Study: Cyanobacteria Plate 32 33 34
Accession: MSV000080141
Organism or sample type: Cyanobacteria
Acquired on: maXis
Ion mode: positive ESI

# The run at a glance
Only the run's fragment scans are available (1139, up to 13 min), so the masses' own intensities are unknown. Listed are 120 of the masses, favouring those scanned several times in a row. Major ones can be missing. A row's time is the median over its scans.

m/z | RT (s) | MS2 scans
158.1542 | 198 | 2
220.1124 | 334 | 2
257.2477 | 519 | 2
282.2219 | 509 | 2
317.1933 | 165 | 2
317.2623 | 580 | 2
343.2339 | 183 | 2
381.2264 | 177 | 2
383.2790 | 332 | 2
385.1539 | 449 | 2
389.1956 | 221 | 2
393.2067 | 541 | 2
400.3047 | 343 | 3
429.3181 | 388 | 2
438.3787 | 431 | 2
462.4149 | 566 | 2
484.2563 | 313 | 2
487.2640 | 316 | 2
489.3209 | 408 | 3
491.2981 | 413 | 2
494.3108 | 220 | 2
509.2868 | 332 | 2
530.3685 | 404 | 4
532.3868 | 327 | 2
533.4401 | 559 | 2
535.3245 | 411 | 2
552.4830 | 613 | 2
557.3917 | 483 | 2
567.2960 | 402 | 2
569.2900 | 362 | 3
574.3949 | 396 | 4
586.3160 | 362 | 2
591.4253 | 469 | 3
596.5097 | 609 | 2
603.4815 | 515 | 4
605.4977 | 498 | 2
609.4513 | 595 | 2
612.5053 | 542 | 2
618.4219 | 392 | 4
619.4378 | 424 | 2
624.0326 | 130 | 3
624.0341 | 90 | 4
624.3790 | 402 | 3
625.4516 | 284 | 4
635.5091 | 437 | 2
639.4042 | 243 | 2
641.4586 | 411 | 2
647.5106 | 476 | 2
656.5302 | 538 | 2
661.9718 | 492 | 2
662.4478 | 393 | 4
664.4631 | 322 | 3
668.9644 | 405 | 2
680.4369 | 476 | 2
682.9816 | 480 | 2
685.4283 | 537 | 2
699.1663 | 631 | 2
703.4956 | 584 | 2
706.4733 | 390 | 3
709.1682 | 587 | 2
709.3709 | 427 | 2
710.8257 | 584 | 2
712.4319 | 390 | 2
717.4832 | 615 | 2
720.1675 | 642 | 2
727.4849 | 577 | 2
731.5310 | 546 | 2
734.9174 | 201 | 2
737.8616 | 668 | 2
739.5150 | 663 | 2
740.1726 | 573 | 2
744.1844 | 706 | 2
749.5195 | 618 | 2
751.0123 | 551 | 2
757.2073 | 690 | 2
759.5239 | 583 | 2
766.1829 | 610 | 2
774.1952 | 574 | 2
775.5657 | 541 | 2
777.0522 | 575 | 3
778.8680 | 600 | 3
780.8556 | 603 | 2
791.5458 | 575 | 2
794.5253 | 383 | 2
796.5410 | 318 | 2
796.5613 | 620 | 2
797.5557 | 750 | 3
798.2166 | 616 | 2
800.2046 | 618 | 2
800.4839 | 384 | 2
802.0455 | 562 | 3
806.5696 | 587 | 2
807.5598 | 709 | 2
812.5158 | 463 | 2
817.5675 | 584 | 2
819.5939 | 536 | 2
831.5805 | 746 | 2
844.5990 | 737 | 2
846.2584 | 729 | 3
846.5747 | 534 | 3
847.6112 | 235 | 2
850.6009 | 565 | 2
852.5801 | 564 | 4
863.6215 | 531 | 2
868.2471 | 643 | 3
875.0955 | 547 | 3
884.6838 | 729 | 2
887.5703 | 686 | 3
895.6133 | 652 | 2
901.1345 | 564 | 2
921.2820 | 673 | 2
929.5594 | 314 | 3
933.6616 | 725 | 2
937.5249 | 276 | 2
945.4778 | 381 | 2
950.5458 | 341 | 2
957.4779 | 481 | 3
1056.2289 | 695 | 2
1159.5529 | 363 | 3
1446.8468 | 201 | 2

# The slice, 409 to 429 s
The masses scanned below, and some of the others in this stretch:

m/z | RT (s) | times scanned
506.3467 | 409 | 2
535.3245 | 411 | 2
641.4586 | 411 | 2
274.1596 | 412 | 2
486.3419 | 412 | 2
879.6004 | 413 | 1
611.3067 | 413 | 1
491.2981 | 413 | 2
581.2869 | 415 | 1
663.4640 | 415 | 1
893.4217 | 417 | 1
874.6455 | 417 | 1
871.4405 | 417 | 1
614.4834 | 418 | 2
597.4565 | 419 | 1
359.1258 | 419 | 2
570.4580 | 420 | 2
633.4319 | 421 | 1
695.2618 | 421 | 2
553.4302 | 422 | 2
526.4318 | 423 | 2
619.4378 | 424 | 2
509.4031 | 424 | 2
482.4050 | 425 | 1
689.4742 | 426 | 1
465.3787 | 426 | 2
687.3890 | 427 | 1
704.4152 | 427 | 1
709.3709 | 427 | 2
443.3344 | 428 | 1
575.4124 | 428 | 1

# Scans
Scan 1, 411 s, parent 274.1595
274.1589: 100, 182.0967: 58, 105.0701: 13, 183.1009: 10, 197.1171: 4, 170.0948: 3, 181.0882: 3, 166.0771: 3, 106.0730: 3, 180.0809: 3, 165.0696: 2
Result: C20H20N+; most likely C20H19N as [M+H]+. No structure assigned.
Annotated peaks:
  274.1589 precursor
  182.0967 C13H12N+ (loss of C7H8)
  180.0809 C13H10N+ (loss of C7H10)
  165.0696 C13H9+
  105.0701 C8H9+

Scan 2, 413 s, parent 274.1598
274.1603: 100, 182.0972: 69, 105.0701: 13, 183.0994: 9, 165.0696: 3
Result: C20H20N+; most likely C20H19N as [M+H]+. No structure assigned.
Annotated peaks:
  274.1603 precursor
  182.0972 C13H12N+ (loss of C7H8)
  165.0696 C13H9+
  105.0701 C8H9+

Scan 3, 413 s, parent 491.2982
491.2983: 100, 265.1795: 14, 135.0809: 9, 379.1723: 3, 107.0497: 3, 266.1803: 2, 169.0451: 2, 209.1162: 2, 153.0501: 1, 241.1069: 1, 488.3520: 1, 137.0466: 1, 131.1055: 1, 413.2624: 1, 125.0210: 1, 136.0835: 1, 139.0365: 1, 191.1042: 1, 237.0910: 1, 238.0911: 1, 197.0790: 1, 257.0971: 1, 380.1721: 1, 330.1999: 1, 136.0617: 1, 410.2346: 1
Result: Fragments with one fitting formula: 135.0809 C9H11O+, 107.0497 C7H7O+. No formula scored well. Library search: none.

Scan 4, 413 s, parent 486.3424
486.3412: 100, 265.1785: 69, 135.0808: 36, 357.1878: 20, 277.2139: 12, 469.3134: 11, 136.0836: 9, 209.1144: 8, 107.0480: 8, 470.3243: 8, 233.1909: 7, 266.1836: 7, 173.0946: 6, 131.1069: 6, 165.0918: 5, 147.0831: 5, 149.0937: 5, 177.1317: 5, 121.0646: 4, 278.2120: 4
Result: Ion formula probably C26H48NO7+. This ion alone may not settle the call.
Annotated peaks:
  486.3412 precursor
  470.3243 C26H46O7+•
  469.3134 C26H45O7+ (loss of NH3)
  278.2120 C17H28NO2+
  265.1785 C16H25O3+
  233.1909 C16H25O+
  165.0918 C10H13O2+
  135.0808 C9H11O+
  131.1069 C7H15O2+
  121.0646 C8H9O+
  107.0480 C7H7O+

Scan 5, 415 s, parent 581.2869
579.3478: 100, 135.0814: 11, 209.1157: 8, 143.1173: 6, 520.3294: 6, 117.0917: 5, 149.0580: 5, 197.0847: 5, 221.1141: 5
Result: Fragments with one fitting formula: 135.0814 C9H11O+, 117.0917 C6H13O2+. No formula scored well. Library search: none.

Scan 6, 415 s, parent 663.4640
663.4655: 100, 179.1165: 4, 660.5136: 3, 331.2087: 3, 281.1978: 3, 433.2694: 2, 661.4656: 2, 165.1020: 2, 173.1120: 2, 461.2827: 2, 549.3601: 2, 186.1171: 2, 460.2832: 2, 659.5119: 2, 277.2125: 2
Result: Ion formula C33H68NaO11+; adduct and structure open. This ion alone may not settle the call.

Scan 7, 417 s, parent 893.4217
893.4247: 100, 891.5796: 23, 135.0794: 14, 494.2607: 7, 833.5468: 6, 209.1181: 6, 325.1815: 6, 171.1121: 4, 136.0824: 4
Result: Ion formula probably C54H62NaO10+. This ion alone may not settle the call.

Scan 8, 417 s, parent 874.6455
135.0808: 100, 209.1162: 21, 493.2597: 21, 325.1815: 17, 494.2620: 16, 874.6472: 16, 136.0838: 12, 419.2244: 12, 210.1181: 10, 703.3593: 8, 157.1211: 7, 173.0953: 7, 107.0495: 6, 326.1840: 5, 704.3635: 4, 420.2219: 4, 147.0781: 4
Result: Fragments with one fitting formula: 135.0808 C9H11O+, 107.0495 C7H7O+. No formula scored well. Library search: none.

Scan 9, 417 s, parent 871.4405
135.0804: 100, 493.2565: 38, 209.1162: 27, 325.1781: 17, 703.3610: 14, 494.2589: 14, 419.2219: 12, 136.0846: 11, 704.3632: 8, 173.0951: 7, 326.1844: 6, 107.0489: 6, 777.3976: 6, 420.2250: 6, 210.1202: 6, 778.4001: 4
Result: C54H63O10+; most likely C54H62O10 as [M+H]+. No structure assigned.
Candidates for C54H62O10 [M+H]+, with the chance of each:
  CC(C)(c1ccc(O)cc1)c1ccc(OCC(O)COc2ccc(C(C)(C)c3ccc(OCC(O)COc4ccc(C(C)(C)c5ccc(OCC(O)CO)cc5)cc4)cc3)cc2)cc1 (in silico) 0.19
  something else 0.81
Annotated peaks:
  777.3976 C48H57O9+ (loss of C6H6O)
  703.3610 C45H51O7+
  493.2565 C30H37O6+
  419.2219 C27H31O4+
  325.1781 C21H25O3+
  209.1162 C12H17O3+
  173.0951 C12H13O+
  135.0804 C9H11O+
  107.0489 C7H7O+

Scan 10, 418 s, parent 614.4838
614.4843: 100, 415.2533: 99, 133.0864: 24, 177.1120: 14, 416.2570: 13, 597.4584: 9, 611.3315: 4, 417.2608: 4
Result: C31H68NO10+; most likely C31H64O10 as [M+NH4]+. No structure assigned.
Candidates for C31H64O10 [M+NH4]+, with the chance of each:
  CCCCCCCCCCCCCOCCOCCOCCOCCOCCOCCOCCOCCOCCO 0.05
  CCCCCCCC(CCCCC)OCCOCCOCCOCCOCCOCCOCCOCCOCCO 0.05
  CCCCCCCCCCCC(C)OCCOCCOCCOCCOCCOCCOCCOCCOCCO (in silico) 0.03
  something else 0.87
Annotated peaks:
  614.4843 precursor
  597.4584 C31H65O10+ (loss of NH3)
  415.2533 C18H39O10+
  177.1120 C8H17O4+
  133.0864 C6H13O3+

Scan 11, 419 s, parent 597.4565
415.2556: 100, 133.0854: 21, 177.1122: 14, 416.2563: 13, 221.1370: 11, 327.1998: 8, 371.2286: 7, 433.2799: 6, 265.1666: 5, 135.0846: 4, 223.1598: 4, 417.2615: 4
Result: Appears at about the same time as scan 10, and together they fit one molecule, C31H64O10, as [M+NH4]+ there and [M+H]+ here. That would make the ion C31H65O10+.
Candidates for C31H64O10 [M+H]+, with the chance of each:
  CCCCCCCCCCCC(C)OCCOCCOCCOCCOCCOCCOCCOCCOCCO (in silico) 0.07
  CCCCCCCCCCCCCOCCOCCOCCOCCOCCOCCOCCOCCOCCO 0.06
  CCCCCCCC(CCCCC)OCCOCCOCCOCCOCCOCCOCCOCCOCCO 0.04
  something else 0.83
Annotated peaks:
  415.2556 C18H39O10+
  371.2286 C16H35O9+
  327.1998 C14H31O8+
  221.1370 C10H21O5+
  177.1122 C8H17O4+
  133.0854 C6H13O3+

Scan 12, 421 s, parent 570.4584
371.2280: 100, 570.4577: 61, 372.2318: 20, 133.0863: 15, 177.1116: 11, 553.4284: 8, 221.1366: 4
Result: Ion formula probably C29H64NO9+.
Candidates for C29H60O9 [M+NH4]+, with the chance of each:
  CCCCCCCCCCCC(C)OCCOCCOCCOCCOCCOCCOCCOCCO 0.26
  CCCCCCCCCCC(CC)OCCOCCOCCOCCOCCOCCOCCOCCO (in silico) 0.03
  something else 0.71
Annotated peaks:
  570.4577 precursor
  553.4284 C29H61O9+ (loss of NH3)
  371.2280 C16H35O9+
  177.1116 C8H17O4+
  133.0863 C6H13O3+

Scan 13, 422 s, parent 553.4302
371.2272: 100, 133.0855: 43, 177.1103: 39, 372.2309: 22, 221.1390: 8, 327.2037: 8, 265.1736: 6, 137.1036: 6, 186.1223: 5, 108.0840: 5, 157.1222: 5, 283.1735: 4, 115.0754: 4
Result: Ion formula probably C29H61O9+. This ion alone may not settle the call.
Annotated peaks:
  371.2272 C16H35O9+
  283.1735 C12H27O7+
  221.1390 C10H21O5+
  157.1222 C9H17O2+
  133.0855 C6H13O3+
  115.0754 C6H11O2+

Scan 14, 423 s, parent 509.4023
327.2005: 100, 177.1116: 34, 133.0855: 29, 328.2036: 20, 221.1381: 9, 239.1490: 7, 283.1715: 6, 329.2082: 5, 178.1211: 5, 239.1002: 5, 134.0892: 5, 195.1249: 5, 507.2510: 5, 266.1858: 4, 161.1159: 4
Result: C27H57O8+; most likely C27H56O8 as [M+H]+. No structure assigned.
Candidates for C27H56O8 [M+H]+, with the chance of each:
  CCCCC(CCCC)(CCCC)OCCOCCOCCOCCOCCOCCOCCO 0.10
  CCCCCCCCCCCC(C)OCCOCCOCCOCCOCCOCCOCCO (in silico) 0.08
  CCCCCCCC(CCCCC)OCCOCCOCCOCCOCCOCCOCCO 0.06
  something else 0.76
Annotated peaks:
  327.2005 C14H31O8+
  239.1490 C10H23O6+

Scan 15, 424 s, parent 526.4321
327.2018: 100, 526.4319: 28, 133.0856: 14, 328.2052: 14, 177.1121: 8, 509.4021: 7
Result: Appears at about the same time as scan 14, and the two masses fit one molecule, C27H56O8, as [M+H]+ there and [M+NH4]+ here. That would make the ion C27H60NO8+.
Candidates for C27H56O8 [M+NH4]+, with the chance of each:
  CCCCCCCCCCCC(C)OCCOCCOCCOCCOCCOCCOCCO (in silico) 0.07
  CCCCC(CCCC)(CCCC)OCCOCCOCCOCCOCCOCCOCCO 0.03
  CCCCCCC(CCCCCC)OCCOCCOCCOCCOCCOCCOCCO (in silico) 0.03
  CCCCCCCCCCC(CC)OCCOCCOCCOCCOCCOCCOCCO (in silico) 0.03
  something else 0.84
Annotated peaks:
  526.4319 precursor
  509.4021 C27H57O8+ (loss of NH3)
  327.2018 C14H31O8+

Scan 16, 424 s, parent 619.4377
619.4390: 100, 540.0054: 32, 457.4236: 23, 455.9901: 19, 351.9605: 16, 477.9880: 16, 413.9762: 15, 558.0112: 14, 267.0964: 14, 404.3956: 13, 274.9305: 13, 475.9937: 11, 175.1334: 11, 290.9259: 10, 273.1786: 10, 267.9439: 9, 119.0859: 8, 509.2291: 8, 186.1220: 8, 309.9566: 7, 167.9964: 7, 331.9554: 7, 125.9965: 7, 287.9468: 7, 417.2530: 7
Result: Ion formula probably C31H64NaO10+. This ion alone may not settle the call. Some main peaks are unassigned, so the spectrum may be mixed.

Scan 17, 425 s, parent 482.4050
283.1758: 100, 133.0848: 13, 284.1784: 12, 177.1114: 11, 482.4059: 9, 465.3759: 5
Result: C25H56NO7+; most likely C25H52O7 as [M+NH4]+. No structure assigned.
Candidates for C25H52O7 [M+NH4]+, with the chance of each:
  CCCCCCCCCCCCCOCCOCCOCCOCCOCCOCCO 0.24
  CCCCCCCCCCCC(C)OCCOCCOCCOCCOCCOCCO (in silico) 0.08
  something else 0.68
Annotated peaks:
  482.4059 precursor
  465.3759 C25H53O7+ (loss of NH3)
  283.1758 C12H27O7+

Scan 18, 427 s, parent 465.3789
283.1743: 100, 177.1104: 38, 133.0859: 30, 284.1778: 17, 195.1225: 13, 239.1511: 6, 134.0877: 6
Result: Elutes with scan 17, and together they fit one molecule, C25H52O7, as [M+NH4]+ there and [M+H]+ here. The ion is then C25H53O7+.
Candidates for C25H52O7 [M+H]+, with the chance of each:
  CCCCCCCCCCCCCOCCOCCOCCOCCOCCOCCO 0.08
  CCCCCCCCC(CCCC)OCCOCCOCCOCCOCCOCCO 0.04
  CCCCCCCC(CCCCC)OCCOCCOCCOCCOCCOCCO 0.04
  CCCCCCCCCCCC(C)OCCOCCOCCOCCOCCOCCO (in silico) 0.03
  something else 0.81
Annotated peaks:
  283.1743 C12H27O7+
  195.1225 C8H19O5+

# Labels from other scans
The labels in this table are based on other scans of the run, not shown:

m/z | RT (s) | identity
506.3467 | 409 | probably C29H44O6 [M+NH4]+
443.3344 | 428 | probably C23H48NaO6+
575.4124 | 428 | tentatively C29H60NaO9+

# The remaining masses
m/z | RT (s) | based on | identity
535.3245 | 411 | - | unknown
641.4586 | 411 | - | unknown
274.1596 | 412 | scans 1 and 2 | probably C20H19N [M+H]+
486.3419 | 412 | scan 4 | tentatively C26H48NO7+, in a PEG-type series, so probably a contaminant
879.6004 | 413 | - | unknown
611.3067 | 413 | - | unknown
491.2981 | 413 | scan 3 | unknown
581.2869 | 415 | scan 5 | unknown
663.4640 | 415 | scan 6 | probably C33H68NaO11+
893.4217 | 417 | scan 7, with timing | probably [M+Na]+ of the molecule that gives 871.4405 (C54H62O10)
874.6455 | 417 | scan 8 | unknown
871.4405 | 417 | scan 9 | probably C54H62O10 [M+H]+
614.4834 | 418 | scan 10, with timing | probably [M+NH4]+ of the molecule that gives 597.4565 (C31H64O10)
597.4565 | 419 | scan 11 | probably C31H64O10 [M+H]+
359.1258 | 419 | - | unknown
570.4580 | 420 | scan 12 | tentatively C29H64NO9+, in a PEG-type series, so probably a contaminant
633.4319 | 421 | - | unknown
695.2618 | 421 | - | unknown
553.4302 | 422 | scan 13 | tentatively C29H61O9+
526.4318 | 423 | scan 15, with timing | probably [M+NH4]+ of the molecule that gives 509.4031 (C27H56O8)
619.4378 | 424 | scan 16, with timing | probably [M+Na]+ of the molecule that gives 597.4565 (C31H64O10)
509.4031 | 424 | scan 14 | probably C27H56O8 [M+H]+
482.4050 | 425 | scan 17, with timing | probably [M+NH4]+ of the molecule that gives 465.3787 (C25H52O7)
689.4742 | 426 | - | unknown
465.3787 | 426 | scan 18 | probably C25H52O7 [M+H]+
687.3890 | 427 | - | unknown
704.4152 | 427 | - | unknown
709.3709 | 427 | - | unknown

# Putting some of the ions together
- At 417 s, 2 masses probably come from one molecule, C54H62O10: 871.4405 [M+H]+ and 893.4217 [M+Na]+.
- At 419 s, 3 masses probably come from one molecule, C31H64O10: 597.4565 [M+H]+, 619.4378 [M+Na]+ and 614.4834 [M+NH4]+.
- At 424 s, 2 masses probably come from one molecule, C27H56O8: 509.4031 [M+H]+ and 526.4318 [M+NH4]+.
- At 426 s, 2 masses probably come from one molecule, C25H52O7: 465.3787 [M+H]+ and 482.4050 [M+NH4]+.